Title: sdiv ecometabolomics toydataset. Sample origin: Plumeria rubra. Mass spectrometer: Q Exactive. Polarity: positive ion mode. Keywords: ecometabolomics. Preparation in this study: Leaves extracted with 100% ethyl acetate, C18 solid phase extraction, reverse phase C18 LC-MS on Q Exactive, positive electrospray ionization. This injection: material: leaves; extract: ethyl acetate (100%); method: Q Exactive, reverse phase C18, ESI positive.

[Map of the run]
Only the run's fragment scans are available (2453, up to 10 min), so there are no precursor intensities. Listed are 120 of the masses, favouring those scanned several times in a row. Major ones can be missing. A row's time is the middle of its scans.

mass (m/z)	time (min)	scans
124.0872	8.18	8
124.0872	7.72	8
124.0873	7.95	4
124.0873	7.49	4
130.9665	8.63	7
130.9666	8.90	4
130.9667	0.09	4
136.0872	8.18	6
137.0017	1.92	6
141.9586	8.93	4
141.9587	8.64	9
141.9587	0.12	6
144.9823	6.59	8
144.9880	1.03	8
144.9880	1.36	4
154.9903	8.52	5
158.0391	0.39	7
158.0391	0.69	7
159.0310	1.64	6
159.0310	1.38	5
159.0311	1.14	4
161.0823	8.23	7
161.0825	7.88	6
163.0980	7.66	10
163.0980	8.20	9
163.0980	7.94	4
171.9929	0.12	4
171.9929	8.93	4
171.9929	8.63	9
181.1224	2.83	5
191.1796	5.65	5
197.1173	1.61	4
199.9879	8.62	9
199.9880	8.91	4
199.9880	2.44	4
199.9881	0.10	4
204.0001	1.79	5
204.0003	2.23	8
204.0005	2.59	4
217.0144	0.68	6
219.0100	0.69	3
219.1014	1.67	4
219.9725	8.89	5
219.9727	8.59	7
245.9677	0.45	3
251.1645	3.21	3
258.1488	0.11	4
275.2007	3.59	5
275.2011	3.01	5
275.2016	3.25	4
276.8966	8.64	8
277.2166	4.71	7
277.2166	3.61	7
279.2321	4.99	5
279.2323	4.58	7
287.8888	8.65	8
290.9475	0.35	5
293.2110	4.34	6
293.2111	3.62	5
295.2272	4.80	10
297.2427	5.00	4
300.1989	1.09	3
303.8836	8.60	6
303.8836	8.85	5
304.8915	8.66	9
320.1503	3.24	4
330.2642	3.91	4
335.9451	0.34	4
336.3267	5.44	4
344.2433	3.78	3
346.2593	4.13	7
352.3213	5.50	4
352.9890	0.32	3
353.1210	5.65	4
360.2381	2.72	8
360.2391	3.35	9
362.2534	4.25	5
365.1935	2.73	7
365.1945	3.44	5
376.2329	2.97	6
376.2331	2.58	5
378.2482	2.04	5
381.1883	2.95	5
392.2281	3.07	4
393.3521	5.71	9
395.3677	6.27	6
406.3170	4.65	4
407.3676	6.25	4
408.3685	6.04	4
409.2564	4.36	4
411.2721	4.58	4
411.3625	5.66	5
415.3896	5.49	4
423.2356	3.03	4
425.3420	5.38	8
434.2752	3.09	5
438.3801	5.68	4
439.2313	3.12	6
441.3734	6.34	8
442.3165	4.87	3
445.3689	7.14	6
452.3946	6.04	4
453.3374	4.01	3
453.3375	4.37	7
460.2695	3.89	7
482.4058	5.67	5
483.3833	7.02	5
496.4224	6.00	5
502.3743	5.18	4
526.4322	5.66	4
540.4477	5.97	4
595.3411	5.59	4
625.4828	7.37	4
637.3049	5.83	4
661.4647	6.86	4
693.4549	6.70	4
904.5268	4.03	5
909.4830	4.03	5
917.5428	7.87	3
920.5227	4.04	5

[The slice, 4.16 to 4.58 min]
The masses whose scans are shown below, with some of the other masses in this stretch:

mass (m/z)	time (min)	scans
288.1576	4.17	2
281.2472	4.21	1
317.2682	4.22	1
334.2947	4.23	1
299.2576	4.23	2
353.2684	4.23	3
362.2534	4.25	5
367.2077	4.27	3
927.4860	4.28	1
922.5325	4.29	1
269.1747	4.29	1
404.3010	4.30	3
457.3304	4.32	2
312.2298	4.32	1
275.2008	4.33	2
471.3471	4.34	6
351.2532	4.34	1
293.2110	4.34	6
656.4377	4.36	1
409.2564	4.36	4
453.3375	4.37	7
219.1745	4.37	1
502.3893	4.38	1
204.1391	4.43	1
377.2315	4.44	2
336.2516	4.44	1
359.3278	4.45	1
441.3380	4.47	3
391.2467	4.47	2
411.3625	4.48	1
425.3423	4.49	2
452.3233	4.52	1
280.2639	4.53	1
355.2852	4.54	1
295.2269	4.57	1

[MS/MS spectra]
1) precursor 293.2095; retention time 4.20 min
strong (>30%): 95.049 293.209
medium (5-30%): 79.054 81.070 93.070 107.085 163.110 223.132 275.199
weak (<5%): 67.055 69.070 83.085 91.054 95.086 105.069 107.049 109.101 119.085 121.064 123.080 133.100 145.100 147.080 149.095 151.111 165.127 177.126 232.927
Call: Neutral losses: H2O to 275.199. Fragments with one fitting formula: 109.101 C8H13+, 107.085 C8H11+, 105.069 C8H9+, 95.086 C7H11+, 93.070 C7H9+, 91.054 C7H7+, 83.085 C6H11+, 81.070 C6H9+, 79.054 C6H7+, 69.070 C5H9+, 67.055 C5H7+.

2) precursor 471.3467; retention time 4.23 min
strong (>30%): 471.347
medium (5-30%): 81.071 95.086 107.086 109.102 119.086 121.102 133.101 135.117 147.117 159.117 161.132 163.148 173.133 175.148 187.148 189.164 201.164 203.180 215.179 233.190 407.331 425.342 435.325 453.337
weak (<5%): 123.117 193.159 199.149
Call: The ion is C30H47O4+.
Peak formulas, by exact mass:
  m/z 471.347 C30H47O4+ (precursor)
  m/z 453.337 C30H45O3+ (loss of H2O)
  m/z 435.325 C30H43O2+ (loss of 2 H2O)
  m/z 425.342 C29H45O2+ (loss of CH2O2)
  m/z 407.331 C29H43O+ (loss of CH2O2 + H2O)
  m/z 233.190 C16H25O+
  m/z 215.179 C16H23+
  m/z 203.180 C15H23+
  m/z 201.164 C15H21+
  m/z 199.149 C15H19+
  m/z 193.159 C13H21O+
  m/z 189.164 C14H21+
  m/z 187.148 C14H19+
  m/z 175.148 C13H19+
  m/z 173.133 C13H17+
  m/z 163.148 C12H19+
  m/z 161.132 C12H17+
  m/z 159.117 C12H15+
  m/z 147.117 C11H15+
  m/z 135.117 C10H15+
  m/z 133.101 C10H13+
  m/z 123.117 C9H15+
  m/z 121.102 C9H13+
  m/z 119.086 C9H11+
  m/z 109.102 C8H13+
  m/z 107.086 C8H11+
  m/z 95.086 C7H11+
  m/z 81.071 C6H9+

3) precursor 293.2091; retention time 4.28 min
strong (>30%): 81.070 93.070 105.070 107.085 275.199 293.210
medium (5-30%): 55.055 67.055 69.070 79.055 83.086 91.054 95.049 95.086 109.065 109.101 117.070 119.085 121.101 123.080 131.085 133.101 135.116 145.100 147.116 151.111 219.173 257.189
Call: C18H32O5, seen as [M+H-2H2O]+: FA 18:2;O3.
Peak formulas, by exact mass:
  m/z 293.210 C18H29O3+ (precursor)
  m/z 275.199 C18H27O2+ (loss of H2O)
  m/z 151.111 C10H15O+ (loss of C8H14O2)
  m/z 135.116 C10H15+ (loss of C8H14O3)
  m/z 133.101 C10H13+ (loss of C8H16O3)
  m/z 131.085 C10H11+ (loss of C8H18O3)
  m/z 123.080 C8H11O+ (loss of C10H18O2)
  m/z 121.101 C9H13+ (loss of C9H16O3)
  m/z 119.085 C9H11+ (loss of C9H18O3)
  m/z 117.070 C9H9+ (loss of C9H20O3)
  m/z 109.101 C8H13+ (loss of C10H16O3)
  m/z 109.065 C7H9O+ (loss of C11H20O2)
  m/z 107.085 C8H11+ (loss of C10H18O3)
  m/z 105.070 C8H9+ (loss of C10H20O3)
  m/z 95.086 C7H11+ (loss of C11H18O3)
  m/z 95.049 C6H7O+ (loss of C12H22O2)
  m/z 93.070 C7H9+
  m/z 91.054 C7H7+
  m/z 83.086 C6H11+
  m/z 81.070 C6H9+
  m/z 79.055 C6H7+
  m/z 69.070 C5H9+
  m/z 67.055 C5H7+
  m/z 55.055 C4H7+

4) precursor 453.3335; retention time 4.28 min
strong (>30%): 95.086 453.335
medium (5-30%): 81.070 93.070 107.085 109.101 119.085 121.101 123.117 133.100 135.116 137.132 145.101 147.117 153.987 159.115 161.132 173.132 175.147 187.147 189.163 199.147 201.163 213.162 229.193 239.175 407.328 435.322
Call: The ion is C30H45O3+. Likely class: Prenol lipids.
Peak formulas, by exact mass:
  m/z 453.335 C30H45O3+ (precursor)
  m/z 199.147 C15H19+
  m/z 189.163 C14H21+
  m/z 161.132 C12H17+
  m/z 147.117 C11H15+
  m/z 145.101 C11H13+
  m/z 123.117 C9H15+
  m/z 121.101 C9H13+
  m/z 119.085 C9H11+
  m/z 109.101 C8H13+
  m/z 107.085 C8H11+
  m/z 95.086 C7H11+
  m/z 93.070 C7H9+
  m/z 81.070 C6H9+

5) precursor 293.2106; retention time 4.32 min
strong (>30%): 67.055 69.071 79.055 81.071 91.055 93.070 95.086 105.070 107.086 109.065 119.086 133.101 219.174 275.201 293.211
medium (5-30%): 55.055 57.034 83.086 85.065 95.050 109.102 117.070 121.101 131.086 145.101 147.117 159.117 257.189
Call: The ion is C18H29O3+.
Peak formulas, by exact mass:
  m/z 293.211 C18H29O3+ (precursor)
  m/z 275.201 C18H27O2+ (loss of H2O)
  m/z 219.174 C15H23O+ (loss of C3H6O2)
  m/z 159.117 C12H15+ (loss of C6H14O3)
  m/z 147.117 C11H15+ (loss of C7H14O3)
  m/z 145.101 C11H13+ (loss of C7H16O3)
  m/z 133.101 C10H13+ (loss of C8H16O3)
  m/z 131.086 C10H11+ (loss of C8H18O3)
  m/z 121.101 C9H13+ (loss of C9H16O3)
  m/z 119.086 C9H11+ (loss of C9H18O3)
  m/z 117.070 C9H9+ (loss of C9H20O3)
  m/z 109.102 C8H13+ (loss of C10H16O3)
  m/z 109.065 C7H9O+ (loss of C11H20O2)
  m/z 107.086 C8H11+ (loss of C10H18O3)
  m/z 105.070 C8H9+ (loss of C10H20O3)
  m/z 95.086 C7H11+ (loss of C11H18O3)
  m/z 95.050 C6H7O+ (loss of C12H22O2)
  m/z 93.070 C7H9+
  m/z 91.055 C7H7+
  m/z 85.065 C5H9O+
  m/z 83.086 C6H11+
  m/z 81.071 C6H9+
  m/z 79.055 C6H7+
  m/z 69.071 C5H9+
  m/z 67.055 C5H7+
  m/z 57.034 C3H5O+
  m/z 55.055 C4H7+

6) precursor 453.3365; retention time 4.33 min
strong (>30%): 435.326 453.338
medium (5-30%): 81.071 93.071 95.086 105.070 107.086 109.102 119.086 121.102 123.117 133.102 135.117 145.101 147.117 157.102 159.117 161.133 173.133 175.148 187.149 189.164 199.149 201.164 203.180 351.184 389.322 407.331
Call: The ion is C30H45O3+.
Peak formulas, by exact mass:
  m/z 453.338 C30H45O3+ (precursor)
  m/z 435.326 C30H43O2+ (loss of H2O)
  m/z 407.331 C29H43O+ (loss of CH2O2)
  m/z 389.322 C29H41+ (loss of CH2O2 + H2O)
  m/z 203.180 C15H23+
  m/z 201.164 C15H21+
  m/z 199.149 C15H19+
  m/z 189.164 C14H21+
  m/z 187.149 C14H19+
  m/z 175.148 C13H19+
  m/z 173.133 C13H17+
  m/z 161.133 C12H17+
  m/z 159.117 C12H15+
  m/z 157.102 C12H13+
  m/z 147.117 C11H15+
  m/z 145.101 C11H13+
  m/z 135.117 C10H15+
  m/z 133.102 C10H13+
  m/z 123.117 C9H15+
  m/z 121.102 C9H13+
  m/z 119.086 C9H11+
  m/z 109.102 C8H13+
  m/z 107.086 C8H11+
  m/z 105.070 C8H9+
  m/z 95.086 C7H11+
  m/z 93.071 C7H9+
  m/z 81.071 C6H9+

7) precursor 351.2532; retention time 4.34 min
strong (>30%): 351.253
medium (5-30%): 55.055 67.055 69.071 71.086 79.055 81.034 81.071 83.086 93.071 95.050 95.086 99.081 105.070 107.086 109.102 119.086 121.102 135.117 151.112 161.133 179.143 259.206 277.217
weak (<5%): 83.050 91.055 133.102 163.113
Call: The ion is C21H35O4+.
Peak formulas, by exact mass:
  m/z 351.253 C21H35O4+ (precursor)
  m/z 277.217 C18H29O2+ (loss of C3H6O2)
  m/z 259.206 C18H27O+ (loss of C3H8O3)
  m/z 179.143 C12H19O+ (loss of C9H16O3)
  m/z 163.113 C11H15O+ (loss of C10H20O3)
  m/z 161.133 C12H17+ (loss of C9H18O4)
  m/z 151.112 C10H15O+
  m/z 135.117 C10H15+
  m/z 133.102 C10H13+
  m/z 121.102 C9H13+
  m/z 119.086 C9H11+
  m/z 109.102 C8H13+
  m/z 107.086 C8H11+
  m/z 105.070 C8H9+
  m/z 99.081 C6H11O+
  m/z 95.086 C7H11+
  m/z 95.050 C6H7O+
  m/z 93.071 C7H9+
  m/z 91.055 C7H7+
  m/z 83.086 C6H11+
  m/z 83.050 C5H7O+
  m/z 81.071 C6H9+
  m/z 81.034 C5H5O+
  m/z 79.055 C6H7+
  m/z 71.086 C5H11+
  m/z 69.071 C5H9+
  m/z 67.055 C5H7+
  m/z 55.055 C4H7+

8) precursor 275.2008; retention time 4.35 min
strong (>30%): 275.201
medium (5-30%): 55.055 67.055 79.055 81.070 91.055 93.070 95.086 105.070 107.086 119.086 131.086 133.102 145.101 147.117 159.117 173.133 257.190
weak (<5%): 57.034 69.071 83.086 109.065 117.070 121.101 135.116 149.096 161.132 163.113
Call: The ion is C18H27O2+. Likely class: Fatty Acyls.
Peak formulas, by exact mass:
  m/z 275.201 C18H27O2+ (precursor)
  m/z 257.190 C18H25O+ (loss of H2O)
  m/z 173.133 C13H17+ (loss of C5H10O2)
  m/z 163.113 C11H15O+ (loss of C7H12O)
  m/z 161.132 C12H17+ (loss of C6H10O2)
  m/z 159.117 C12H15+ (loss of C6H12O2)
  m/z 149.096 C10H13O+ (loss of C8H14O)
  m/z 147.117 C11H15+ (loss of C7H12O2)
  m/z 145.101 C11H13+ (loss of C7H14O2)
  m/z 133.102 C10H13+ (loss of C8H14O2)
  m/z 131.086 C10H11+ (loss of C8H16O2)
  m/z 121.101 C9H13+ (loss of C9H14O2)
  m/z 119.086 C9H11+ (loss of C9H16O2)
  m/z 117.070 C9H9+ (loss of C9H18O2)
  m/z 109.065 C7H9O+ (loss of C11H18O)
  m/z 107.086 C8H11+ (loss of C10H16O2)
  m/z 105.070 C8H9+ (loss of C10H18O2)
  m/z 95.086 C7H11+ (loss of C11H16O2)
  m/z 93.070 C7H9+ (loss of C11H18O2)
  m/z 91.055 C7H7+ (loss of C11H20O2)
  m/z 83.086 C6H11+ (loss of C12H16O2)
  m/z 81.070 C6H9+ (loss of C12H18O2)
  m/z 79.055 C6H7+ (loss of C12H20O2)
  m/z 69.071 C5H9+
  m/z 67.055 C5H7+
  m/z 57.034 C3H5O+
  m/z 55.055 C4H7+

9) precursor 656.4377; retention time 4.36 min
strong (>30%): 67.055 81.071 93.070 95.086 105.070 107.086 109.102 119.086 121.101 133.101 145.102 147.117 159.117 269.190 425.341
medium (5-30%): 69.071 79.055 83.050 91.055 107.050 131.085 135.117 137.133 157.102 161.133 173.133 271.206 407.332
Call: Best ion formula, uncertain: C35H62NO10+.
Peak formulas, by exact mass:
  m/z 271.206 C19H27O+
  m/z 269.190 C19H25O+
  m/z 173.133 C13H17+
  m/z 161.133 C12H17+
  m/z 159.117 C12H15+
  m/z 157.102 C12H13+
  m/z 147.117 C11H15+
  m/z 145.102 C11H13+
  m/z 137.133 C10H17+
  m/z 135.117 C10H15+
  m/z 133.101 C10H13+
  m/z 131.085 C10H11+
  m/z 121.101 C9H13+
  m/z 119.086 C9H11+
  m/z 109.102 C8H13+
  m/z 107.086 C8H11+
  m/z 107.050 C7H7O+
  m/z 105.070 C8H9+
  m/z 95.086 C7H11+
  m/z 93.070 C7H9+
  m/z 91.055 C7H7+
  m/z 83.050 C5H7O+
  m/z 81.071 C6H9+
  m/z 79.055 C6H7+
  m/z 69.071 C5H9+
  m/z 67.055 C5H7+

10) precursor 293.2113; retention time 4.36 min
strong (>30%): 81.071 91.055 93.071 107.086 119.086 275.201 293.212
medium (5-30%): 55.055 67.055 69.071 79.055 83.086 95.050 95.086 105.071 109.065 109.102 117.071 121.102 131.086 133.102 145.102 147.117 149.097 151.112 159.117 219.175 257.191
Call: The ion is C18H29O3+. Likely class: Fatty Acyls.
Peak formulas, by exact mass:
  m/z 293.212 C18H29O3+ (precursor)
  m/z 275.201 C18H27O2+ (loss of H2O)
  m/z 257.191 C18H25O+ (loss of 2 H2O)
  m/z 219.175 C15H23O+ (loss of C3H6O2)
  m/z 159.117 C12H15+ (loss of C6H14O3)
  m/z 151.112 C10H15O+ (loss of C8H14O2)
  m/z 149.097 C10H13O+ (loss of C8H16O2)
  m/z 147.117 C11H15+ (loss of C7H14O3)
  m/z 145.102 C11H13+ (loss of C7H16O3)
  m/z 133.102 C10H13+ (loss of C8H16O3)
  m/z 131.086 C10H11+ (loss of C8H18O3)
  m/z 121.102 C9H13+ (loss of C9H16O3)
  m/z 119.086 C9H11+ (loss of C9H18O3)
  m/z 117.071 C9H9+ (loss of C9H20O3)
  m/z 109.102 C8H13+ (loss of C10H16O3)
  m/z 109.065 C7H9O+ (loss of C11H20O2)
  m/z 107.086 C8H11+ (loss of C10H18O3)
  m/z 105.071 C8H9+ (loss of C10H20O3)
  m/z 95.086 C7H11+ (loss of C11H18O3)
  m/z 95.050 C6H7O+ (loss of C12H22O2)
  m/z 93.071 C7H9+
  m/z 91.055 C7H7+
  m/z 83.086 C6H11+
  m/z 81.071 C6H9+
  m/z 79.055 C6H7+
  m/z 69.071 C5H9+
  m/z 67.055 C5H7+

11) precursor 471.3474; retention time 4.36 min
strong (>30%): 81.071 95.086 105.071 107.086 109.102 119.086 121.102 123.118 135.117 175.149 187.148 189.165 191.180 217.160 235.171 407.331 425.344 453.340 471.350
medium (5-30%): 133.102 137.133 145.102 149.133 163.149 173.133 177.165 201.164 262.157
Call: The ion is C30H47O4+. Likely class: Prenol lipids.
Peak formulas, by exact mass:
  m/z 471.350 C30H47O4+ (precursor)
  m/z 453.340 C30H45O3+ (loss of H2O)
  m/z 425.344 C29H45O2+ (loss of CH2O2)
  m/z 407.331 C29H43O+ (loss of CH2O2 + H2O)
  m/z 262.157 C16H22O3+•
  m/z 235.171 C15H23O2+
  m/z 217.160 C15H21O+
  m/z 201.164 C15H21+
  m/z 191.180 C14H23+
  m/z 189.165 C14H21+
  m/z 187.148 C14H19+
  m/z 177.165 C13H21+
  m/z 175.149 C13H19+
  m/z 173.133 C13H17+
  m/z 163.149 C12H19+
  m/z 149.133 C11H17+
  m/z 145.102 C11H13+
  m/z 137.133 C10H17+
  m/z 135.117 C10H15+
  m/z 133.102 C10H13+
  m/z 123.118 C9H15+
  m/z 121.102 C9H13+
  m/z 119.086 C9H11+
  m/z 109.102 C8H13+
  m/z 107.086 C8H11+
  m/z 105.071 C8H9+
  m/z 95.086 C7H11+
  m/z 81.071 C6H9+

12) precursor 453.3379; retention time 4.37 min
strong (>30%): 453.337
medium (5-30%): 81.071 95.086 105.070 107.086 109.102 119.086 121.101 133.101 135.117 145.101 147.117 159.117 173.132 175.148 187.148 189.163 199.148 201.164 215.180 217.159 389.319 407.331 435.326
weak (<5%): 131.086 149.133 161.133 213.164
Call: The ion is C30H45O3+. Likely class: Prenol lipids.
Peak formulas, by exact mass:
  m/z 453.337 C30H45O3+ (precursor)
  m/z 435.326 C30H43O2+ (loss of H2O)
  m/z 407.331 C29H43O+ (loss of CH2O2)
  m/z 389.319 C29H41+ (loss of CH2O2 + H2O)
  m/z 217.159 C15H21O+
  m/z 215.180 C16H23+
  m/z 213.164 C16H21+
  m/z 201.164 C15H21+
  m/z 199.148 C15H19+
  m/z 189.163 C14H21+
  m/z 187.148 C14H19+
  m/z 175.148 C13H19+
  m/z 173.132 C13H17+
  m/z 161.133 C12H17+
  m/z 159.117 C12H15+
  m/z 149.133 C11H17+
  m/z 147.117 C11H15+
  m/z 145.101 C11H13+
  m/z 135.117 C10H15+
  m/z 133.101 C10H13+
  m/z 131.086 C10H11+
  m/z 121.101 C9H13+
  m/z 119.086 C9H11+
  m/z 109.102 C8H13+
  m/z 107.086 C8H11+
  m/z 105.070 C8H9+
  m/z 95.086 C7H11+
  m/z 81.071 C6H9+

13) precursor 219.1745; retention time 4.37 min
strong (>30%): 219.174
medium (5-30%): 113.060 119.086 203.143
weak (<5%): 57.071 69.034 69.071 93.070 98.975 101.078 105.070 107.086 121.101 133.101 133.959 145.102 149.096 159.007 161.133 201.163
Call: The ion is C15H23O+.
Peak formulas, by exact mass:
  m/z 219.174 C15H23O+ (precursor)
  m/z 203.143 C14H19O+ (loss of CH4)
  m/z 161.133 C12H17+ (loss of C3H6O)
  m/z 149.096 C10H13O+ (loss of C5H10)
  m/z 133.101 C10H13+ (loss of C5H10O)
  m/z 121.101 C9H13+ (loss of C6H10O)
  m/z 119.086 C9H11+ (loss of C6H12O)
  m/z 105.070 C8H9+ (loss of C7H14O)

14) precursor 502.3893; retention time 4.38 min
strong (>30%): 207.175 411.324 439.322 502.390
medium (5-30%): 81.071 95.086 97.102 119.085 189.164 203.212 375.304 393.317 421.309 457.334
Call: Best ion formula, uncertain: C31H52NO4+.
Peak formulas, by exact mass:
  m/z 502.390 C31H52NO4+ (precursor)
  m/z 457.334 C29H45O4+ (loss of C2H7N)
  m/z 439.322 C29H43O3+
  m/z 421.309 C29H41O2+
  m/z 411.324 C28H43O2+ (loss of C3H9NO2)
  m/z 393.317 C28H41O+
  m/z 375.304 C28H39+
  m/z 207.175 C14H23O+
  m/z 189.164 C14H21+
  m/z 119.085 C9H11+
  m/z 97.102 C7H13+
  m/z 95.086 C7H11+
  m/z 81.071 C6H9+

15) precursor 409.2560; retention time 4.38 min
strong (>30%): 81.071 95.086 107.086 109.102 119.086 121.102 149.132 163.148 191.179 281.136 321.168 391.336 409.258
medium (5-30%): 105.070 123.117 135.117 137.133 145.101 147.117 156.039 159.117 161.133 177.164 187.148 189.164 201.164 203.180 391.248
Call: Ion C21H38NaO6+, likely [M+Na]+ of C21H38O6; structure open. Another ion of the same compound would help confirm this.
Peak formulas, by exact mass:
  m/z 409.258 C21H38NaO6+ (precursor)
  m/z 391.248 C21H36NaO5+ (loss of H2O)
  m/z 321.168 C16H26NaO5+ (loss of C5H12O)
  m/z 281.136 C13H22NaO5+ (loss of C8H16O)
  m/z 203.180 C15H23+
  m/z 201.164 C15H21+
  m/z 191.179 C14H23+
  m/z 189.164 C14H21+
  m/z 187.148 C14H19+
  m/z 177.164 C13H21+
  m/z 163.148 C12H19+
  m/z 161.133 C12H17+
  m/z 159.117 C12H15+
  m/z 149.132 C11H17+
  m/z 147.117 C11H15+
  m/z 145.101 C11H13+
  m/z 137.133 C10H17+
  m/z 135.117 C10H15+
  m/z 123.117 C9H15+
  m/z 121.102 C9H13+
  m/z 119.086 C9H11+
  m/z 109.102 C8H13+
  m/z 107.086 C8H11+
  m/z 105.070 C8H9+
  m/z 95.086 C7H11+
  m/z 81.071 C6H9+

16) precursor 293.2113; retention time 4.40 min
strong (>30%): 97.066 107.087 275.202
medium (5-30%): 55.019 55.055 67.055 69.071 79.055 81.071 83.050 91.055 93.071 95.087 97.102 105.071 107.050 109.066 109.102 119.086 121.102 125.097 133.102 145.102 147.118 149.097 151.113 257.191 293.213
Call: Ion C18H29O3+, likely [M+H]+ of C18H28O3; structure open. Likely class: Fatty Acyls.
Peak formulas, by exact mass:
  m/z 293.213 C18H29O3+ (precursor)
  m/z 275.202 C18H27O2+ (loss of H2O)
  m/z 257.191 C18H25O+ (loss of 2 H2O)
  m/z 151.113 C10H15O+ (loss of C8H14O2)
  m/z 149.097 C10H13O+ (loss of C8H16O2)
  m/z 147.118 C11H15+ (loss of C7H14O3)
  m/z 145.102 C11H13+ (loss of C7H16O3)
  m/z 133.102 C10H13+ (loss of C8H16O3)
  m/z 125.097 C8H13O+ (loss of C10H16O2)
  m/z 121.102 C9H13+ (loss of C9H16O3)
  m/z 119.086 C9H11+ (loss of C9H18O3)
  m/z 109.102 C8H13+ (loss of C10H16O3)
  m/z 109.066 C7H9O+ (loss of C11H20O2)
  m/z 107.087 C8H11+ (loss of C10H18O3)
  m/z 107.050 C7H7O+ (loss of C11H22O2)
  m/z 105.071 C8H9+ (loss of C10H20O3)
  m/z 97.102 C7H13+ (loss of C11H16O3)
  m/z 97.066 C6H9O+ (loss of C12H20O2)
  m/z 95.087 C7H11+ (loss of C11H18O3)
  m/z 93.071 C7H9+
  m/z 91.055 C7H7+
  m/z 83.050 C5H7O+
  m/z 81.071 C6H9+
  m/z 79.055 C6H7+

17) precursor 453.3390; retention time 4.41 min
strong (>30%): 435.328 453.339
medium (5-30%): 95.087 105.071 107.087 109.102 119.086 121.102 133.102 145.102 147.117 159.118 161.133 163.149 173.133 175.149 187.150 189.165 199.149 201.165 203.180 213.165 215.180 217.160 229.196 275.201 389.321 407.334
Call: Best ion formula, uncertain: C30H45O3+. Likely class: Prenol lipids.
Peak formulas, by exact mass:
  m/z 453.339 C30H45O3+ (precursor)
  m/z 435.328 C30H43O2+ (loss of H2O)
  m/z 407.334 C29H43O+ (loss of CH2O2)
  m/z 389.321 C29H41+ (loss of CH2O2 + H2O)
  m/z 275.201 C18H27O2+ (loss of C12H18O)
  m/z 229.196 C17H25+
  m/z 217.160 C15H21O+
  m/z 215.180 C16H23+
  m/z 213.165 C16H21+
  m/z 203.180 C15H23+
  m/z 201.165 C15H21+
  m/z 199.149 C15H19+
  m/z 189.165 C14H21+
  m/z 175.149 C13H19+
  m/z 173.133 C13H17+
  m/z 163.149 C12H19+
  m/z 161.133 C12H17+
  m/z 159.118 C12H15+
  m/z 147.117 C11H15+
  m/z 145.102 C11H13+
  m/z 133.102 C10H13+
  m/z 121.102 C9H13+
  m/z 119.086 C9H11+
  m/z 109.102 C8H13+
  m/z 107.087 C8H11+
  m/z 105.071 C8H9+
  m/z 95.087 C7H11+

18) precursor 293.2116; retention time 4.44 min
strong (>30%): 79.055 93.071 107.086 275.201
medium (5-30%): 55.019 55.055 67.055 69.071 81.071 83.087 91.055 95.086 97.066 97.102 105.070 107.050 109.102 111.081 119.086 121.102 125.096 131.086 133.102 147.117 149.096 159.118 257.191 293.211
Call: The ion is C18H29O3+. Likely class: Fatty Acyls.
Peak formulas, by exact mass:
  m/z 293.211 C18H29O3+ (precursor)
  m/z 275.201 C18H27O2+ (loss of H2O)
  m/z 257.191 C18H25O+ (loss of 2 H2O)
  m/z 159.118 C12H15+ (loss of C6H14O3)
  m/z 149.096 C10H13O+ (loss of C8H16O2)
  m/z 147.117 C11H15+ (loss of C7H14O3)
  m/z 133.102 C10H13+ (loss of C8H16O3)
  m/z 131.086 C10H11+ (loss of C8H18O3)
  m/z 125.096 C8H13O+ (loss of C10H16O2)
  m/z 121.102 C9H13+ (loss of C9H16O3)
  m/z 119.086 C9H11+ (loss of C9H18O3)
  m/z 111.081 C7H11O+ (loss of C11H18O2)
  m/z 109.102 C8H13+ (loss of C10H16O3)
  m/z 107.086 C8H11+ (loss of C10H18O3)
  m/z 107.050 C7H7O+ (loss of C11H22O2)
  m/z 105.070 C8H9+ (loss of C10H20O3)
  m/z 97.102 C7H13+ (loss of C11H16O3)
  m/z 97.066 C6H9O+ (loss of C12H20O2)
  m/z 95.086 C7H11+ (loss of C11H18O3)
  m/z 93.071 C7H9+
  m/z 91.055 C7H7+
  m/z 83.087 C6H11+
  m/z 81.071 C6H9+
  m/z 79.055 C6H7+
  m/z 69.071 C5H9+
  m/z 67.055 C5H7+
  m/z 55.055 C4H7+
  m/z 55.019 C3H3O+

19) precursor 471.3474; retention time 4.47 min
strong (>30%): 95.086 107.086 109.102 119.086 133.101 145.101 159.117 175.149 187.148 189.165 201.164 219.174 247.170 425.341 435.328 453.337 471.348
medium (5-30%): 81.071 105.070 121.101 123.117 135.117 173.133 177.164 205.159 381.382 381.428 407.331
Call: The ion is C30H47O4+. Likely class: Prenol lipids.
Peak formulas, by exact mass:
  m/z 471.348 C30H47O4+ (precursor)
  m/z 453.337 C30H45O3+ (loss of H2O)
  m/z 435.328 C30H43O2+ (loss of 2 H2O)
  m/z 425.341 C29H45O2+ (loss of CH2O2)
  m/z 407.331 C29H43O+ (loss of CH2O2 + H2O)
  m/z 247.170 C16H23O2+
  m/z 219.174 C15H23O+
  m/z 205.159 C14H21O+
  m/z 201.164 C15H21+
  m/z 189.165 C14H21+
  m/z 187.148 C14H19+
  m/z 177.164 C13H21+
  m/z 175.149 C13H19+
  m/z 173.133 C13H17+
  m/z 159.117 C12H15+
  m/z 145.101 C11H13+
  m/z 135.117 C10H15+
  m/z 133.101 C10H13+
  m/z 123.117 C9H15+
  m/z 121.101 C9H13+
  m/z 119.086 C9H11+
  m/z 109.102 C8H13+
  m/z 107.086 C8H11+
  m/z 105.070 C8H9+
  m/z 95.086 C7H11+
  m/z 81.071 C6H9+

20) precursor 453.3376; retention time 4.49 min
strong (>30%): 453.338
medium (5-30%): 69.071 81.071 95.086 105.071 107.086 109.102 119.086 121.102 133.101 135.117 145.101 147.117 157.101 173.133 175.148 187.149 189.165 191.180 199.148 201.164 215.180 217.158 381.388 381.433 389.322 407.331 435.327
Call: The ion is C30H45O3+. Likely class: Prenol lipids.
Peak formulas, by exact mass:
  m/z 453.338 C30H45O3+ (precursor)
  m/z 435.327 C30H43O2+ (loss of H2O)
  m/z 407.331 C29H43O+ (loss of CH2O2)
  m/z 389.322 C29H41+ (loss of CH2O2 + H2O)
  m/z 217.158 C15H21O+
  m/z 215.180 C16H23+
  m/z 201.164 C15H21+
  m/z 199.148 C15H19+
  m/z 191.180 C14H23+
  m/z 189.165 C14H21+
  m/z 187.149 C14H19+
  m/z 175.148 C13H19+
  m/z 173.133 C13H17+
  m/z 157.101 C12H13+
  m/z 147.117 C11H15+
  m/z 145.101 C11H13+
  m/z 135.117 C10H15+
  m/z 133.101 C10H13+
  m/z 121.102 C9H13+
  m/z 119.086 C9H11+
  m/z 109.102 C8H13+
  m/z 107.086 C8H11+
  m/z 105.071 C8H9+
  m/z 95.086 C7H11+
  m/z 81.071 C6H9+
  m/z 69.071 C5H9+

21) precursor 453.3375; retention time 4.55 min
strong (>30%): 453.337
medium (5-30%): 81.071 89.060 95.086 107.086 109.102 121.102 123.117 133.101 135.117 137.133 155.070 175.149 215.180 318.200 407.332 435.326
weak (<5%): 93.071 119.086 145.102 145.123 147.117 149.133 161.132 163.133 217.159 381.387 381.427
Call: The ion is C30H45O3+.
Peak formulas, by exact mass:
  m/z 453.337 C30H45O3+ (precursor)
  m/z 435.326 C30H43O2+ (loss of H2O)
  m/z 407.332 C29H43O+ (loss of CH2O2)
  m/z 217.159 C15H21O+
  m/z 215.180 C16H23+
  m/z 175.149 C13H19+
  m/z 163.133 C8H19O3+
  m/z 161.132 C12H17+
  m/z 155.070 C8H11O3+
  m/z 149.133 C11H17+
  m/z 147.117 C11H15+
  m/z 145.123 C8H17O2+
  m/z 145.102 C11H13+
  m/z 137.133 C10H17+
  m/z 135.117 C10H15+
  m/z 133.101 C10H13+
  m/z 123.117 C9H15+
  m/z 121.102 C9H13+
  m/z 119.086 C9H11+
  m/z 109.102 C8H13+
  m/z 107.086 C8H11+
  m/z 95.086 C7H11+
  m/z 93.071 C7H9+
  m/z 81.071 C6H9+

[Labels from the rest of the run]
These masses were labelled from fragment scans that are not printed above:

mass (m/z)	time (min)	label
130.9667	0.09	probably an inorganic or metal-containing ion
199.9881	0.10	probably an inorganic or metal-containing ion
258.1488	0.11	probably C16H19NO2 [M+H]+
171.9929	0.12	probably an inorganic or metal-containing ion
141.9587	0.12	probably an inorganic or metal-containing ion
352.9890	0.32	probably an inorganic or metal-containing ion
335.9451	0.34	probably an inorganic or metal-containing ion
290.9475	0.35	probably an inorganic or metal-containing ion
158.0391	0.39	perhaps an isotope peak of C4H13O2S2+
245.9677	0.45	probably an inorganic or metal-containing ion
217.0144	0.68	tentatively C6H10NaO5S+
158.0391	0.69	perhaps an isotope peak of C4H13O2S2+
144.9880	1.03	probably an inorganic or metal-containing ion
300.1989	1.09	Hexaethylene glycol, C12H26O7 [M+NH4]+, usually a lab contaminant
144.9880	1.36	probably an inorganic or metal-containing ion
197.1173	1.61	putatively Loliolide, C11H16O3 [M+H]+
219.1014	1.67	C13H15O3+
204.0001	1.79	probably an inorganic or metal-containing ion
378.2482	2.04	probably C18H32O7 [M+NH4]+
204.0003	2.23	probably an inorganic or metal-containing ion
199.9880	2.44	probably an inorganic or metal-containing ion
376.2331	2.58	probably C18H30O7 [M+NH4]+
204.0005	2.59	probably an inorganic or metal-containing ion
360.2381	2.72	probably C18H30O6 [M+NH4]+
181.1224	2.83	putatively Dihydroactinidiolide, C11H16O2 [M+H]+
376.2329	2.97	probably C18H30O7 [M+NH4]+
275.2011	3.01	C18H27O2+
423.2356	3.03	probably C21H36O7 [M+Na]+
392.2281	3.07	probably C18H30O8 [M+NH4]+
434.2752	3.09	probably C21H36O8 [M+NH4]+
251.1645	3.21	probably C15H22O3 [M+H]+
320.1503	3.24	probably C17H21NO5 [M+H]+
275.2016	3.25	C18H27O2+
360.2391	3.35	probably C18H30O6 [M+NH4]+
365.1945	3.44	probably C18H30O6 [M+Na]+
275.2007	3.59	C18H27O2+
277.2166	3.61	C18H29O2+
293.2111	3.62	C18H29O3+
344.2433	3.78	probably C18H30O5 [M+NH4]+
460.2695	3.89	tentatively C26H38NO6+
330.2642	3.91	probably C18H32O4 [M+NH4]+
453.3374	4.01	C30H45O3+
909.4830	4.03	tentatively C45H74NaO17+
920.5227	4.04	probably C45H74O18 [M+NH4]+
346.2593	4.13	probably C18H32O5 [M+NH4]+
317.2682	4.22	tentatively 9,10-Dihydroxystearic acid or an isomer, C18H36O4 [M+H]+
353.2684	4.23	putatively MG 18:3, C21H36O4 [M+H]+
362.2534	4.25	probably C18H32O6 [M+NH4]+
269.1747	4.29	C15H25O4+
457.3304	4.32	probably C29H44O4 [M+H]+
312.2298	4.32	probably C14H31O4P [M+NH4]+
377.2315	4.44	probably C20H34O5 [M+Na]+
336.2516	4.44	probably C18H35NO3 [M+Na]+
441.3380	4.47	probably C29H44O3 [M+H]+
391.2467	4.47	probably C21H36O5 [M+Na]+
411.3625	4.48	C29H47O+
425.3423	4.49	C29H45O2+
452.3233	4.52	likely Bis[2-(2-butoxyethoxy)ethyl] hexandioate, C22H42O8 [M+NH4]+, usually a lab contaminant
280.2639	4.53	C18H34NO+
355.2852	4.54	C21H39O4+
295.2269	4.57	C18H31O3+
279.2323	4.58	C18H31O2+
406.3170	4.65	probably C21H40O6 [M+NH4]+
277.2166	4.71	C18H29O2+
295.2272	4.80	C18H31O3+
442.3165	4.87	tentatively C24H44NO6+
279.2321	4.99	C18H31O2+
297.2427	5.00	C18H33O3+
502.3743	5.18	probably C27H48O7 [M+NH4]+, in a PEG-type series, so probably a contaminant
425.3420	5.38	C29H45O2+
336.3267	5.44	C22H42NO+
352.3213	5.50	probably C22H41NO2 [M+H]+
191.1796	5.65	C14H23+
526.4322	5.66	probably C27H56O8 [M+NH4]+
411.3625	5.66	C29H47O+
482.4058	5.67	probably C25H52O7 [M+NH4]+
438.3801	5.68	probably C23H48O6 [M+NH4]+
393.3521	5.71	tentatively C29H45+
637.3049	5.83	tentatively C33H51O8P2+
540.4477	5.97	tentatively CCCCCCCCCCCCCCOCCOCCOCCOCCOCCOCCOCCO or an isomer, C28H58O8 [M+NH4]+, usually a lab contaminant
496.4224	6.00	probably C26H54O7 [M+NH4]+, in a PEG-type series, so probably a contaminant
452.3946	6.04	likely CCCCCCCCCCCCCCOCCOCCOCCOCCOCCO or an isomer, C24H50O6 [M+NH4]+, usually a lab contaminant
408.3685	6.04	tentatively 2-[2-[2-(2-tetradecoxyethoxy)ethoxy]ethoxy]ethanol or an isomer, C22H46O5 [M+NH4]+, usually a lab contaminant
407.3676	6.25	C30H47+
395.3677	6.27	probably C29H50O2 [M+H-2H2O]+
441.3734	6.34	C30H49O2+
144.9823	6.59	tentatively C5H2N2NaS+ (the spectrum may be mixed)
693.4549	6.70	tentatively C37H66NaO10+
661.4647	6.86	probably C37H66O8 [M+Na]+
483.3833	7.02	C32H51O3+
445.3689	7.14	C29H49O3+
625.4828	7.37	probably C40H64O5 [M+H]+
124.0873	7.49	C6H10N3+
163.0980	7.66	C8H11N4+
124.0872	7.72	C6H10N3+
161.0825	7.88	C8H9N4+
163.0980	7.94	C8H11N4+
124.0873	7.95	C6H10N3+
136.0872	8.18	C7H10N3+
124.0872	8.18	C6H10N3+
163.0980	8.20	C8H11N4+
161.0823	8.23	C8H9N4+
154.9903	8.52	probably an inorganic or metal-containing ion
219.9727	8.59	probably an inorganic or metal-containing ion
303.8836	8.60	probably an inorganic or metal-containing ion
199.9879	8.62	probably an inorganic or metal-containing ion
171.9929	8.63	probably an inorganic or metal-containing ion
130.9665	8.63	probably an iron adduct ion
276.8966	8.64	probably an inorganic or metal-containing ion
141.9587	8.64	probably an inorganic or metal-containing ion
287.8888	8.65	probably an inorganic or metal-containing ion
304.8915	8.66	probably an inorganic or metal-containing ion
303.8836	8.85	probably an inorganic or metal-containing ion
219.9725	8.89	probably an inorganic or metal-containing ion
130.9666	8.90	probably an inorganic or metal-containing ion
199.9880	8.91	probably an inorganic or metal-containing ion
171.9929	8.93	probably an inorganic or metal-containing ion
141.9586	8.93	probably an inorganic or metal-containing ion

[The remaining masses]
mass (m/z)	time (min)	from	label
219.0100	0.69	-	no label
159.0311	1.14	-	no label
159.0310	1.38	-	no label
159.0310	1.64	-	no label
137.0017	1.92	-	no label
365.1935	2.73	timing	probably [M+Na]+ of the molecule that gives 360.2381 (C18H30O6)
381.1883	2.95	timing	probably [M+Na]+ of the molecule that gives 376.2329 (C18H30O7)
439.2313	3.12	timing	probably [M+Na]+ of the molecule that gives 434.2752 (C21H36O8)
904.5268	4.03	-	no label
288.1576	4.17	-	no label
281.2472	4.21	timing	probably [M+H-2H2O]+ of the molecule that gives 317.2682 (tentatively 9,10-Dihydroxystearic acid or an isomer)
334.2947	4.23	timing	probably [M+NH4]+ of the molecule that gives 317.2682 (tentatively 9,10-Dihydroxystearic acid or an isomer)
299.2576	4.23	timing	probably [M+H-H2O]+ of the molecule that gives 317.2682 (tentatively 9,10-Dihydroxystearic acid or an isomer)
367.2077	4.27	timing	probably [M+Na]+ of the molecule that gives 362.2534 (C18H32O6)
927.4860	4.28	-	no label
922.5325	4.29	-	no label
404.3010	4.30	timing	probably [M+NH4]+ of the molecule that gives 409.2564 (C21H38O6)
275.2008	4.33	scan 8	C18H27O2+
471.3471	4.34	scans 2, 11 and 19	C30H47O4+
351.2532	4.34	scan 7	C21H35O4+
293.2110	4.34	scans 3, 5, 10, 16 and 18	putatively FA 18:2;O3, C18H32O5 [M+H-2H2O]+
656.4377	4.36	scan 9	tentatively C35H62NO10+
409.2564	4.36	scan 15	probably C21H38O6 [M+Na]+
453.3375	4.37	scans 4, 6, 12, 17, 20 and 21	C30H45O3+
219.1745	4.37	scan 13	C15H23O+
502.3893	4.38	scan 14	tentatively C31H52NO4+
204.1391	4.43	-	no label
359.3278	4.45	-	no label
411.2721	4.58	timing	probably [M+Na]+ of the molecule that gives 406.3170 (C21H40O6)
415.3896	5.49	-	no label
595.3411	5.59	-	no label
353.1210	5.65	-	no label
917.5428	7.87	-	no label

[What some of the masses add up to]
- At 2.72 min, 2 masses probably come from one molecule, C18H30O6: 360.2381 [M+NH4]+ and 365.1935 [M+Na]+.
- At 2.97 min, 2 masses probably come from one molecule, C18H30O7: 376.2329 [M+NH4]+ and 381.1883 [M+Na]+.
- At 3.09 min, 2 masses probably come from one molecule, C21H36O8: 434.2752 [M+NH4]+ and 439.2313 [M+Na]+.
- At 4.22 min, 4 masses probably come from one molecule, tentatively 9,10-Dihydroxystearic acid or an isomer (C18H36O4): 317.2682 [M+H]+, 334.2947 [M+NH4]+, 299.2576 [M+H-H2O]+ and 281.2472 [M+H-2H2O]+.
- At 4.25 min, 2 masses probably come from one molecule, C18H32O6: 362.2534 [M+NH4]+ and 367.2077 [M+Na]+.
- At 4.36 min, 2 masses probably come from one molecule, C21H38O6: 409.2564 [M+Na]+ and 404.3010 [M+NH4]+.
- At 4.65 min, 2 masses probably come from one molecule, C21H40O6: 406.3170 [M+NH4]+ and 411.2721 [M+Na]+.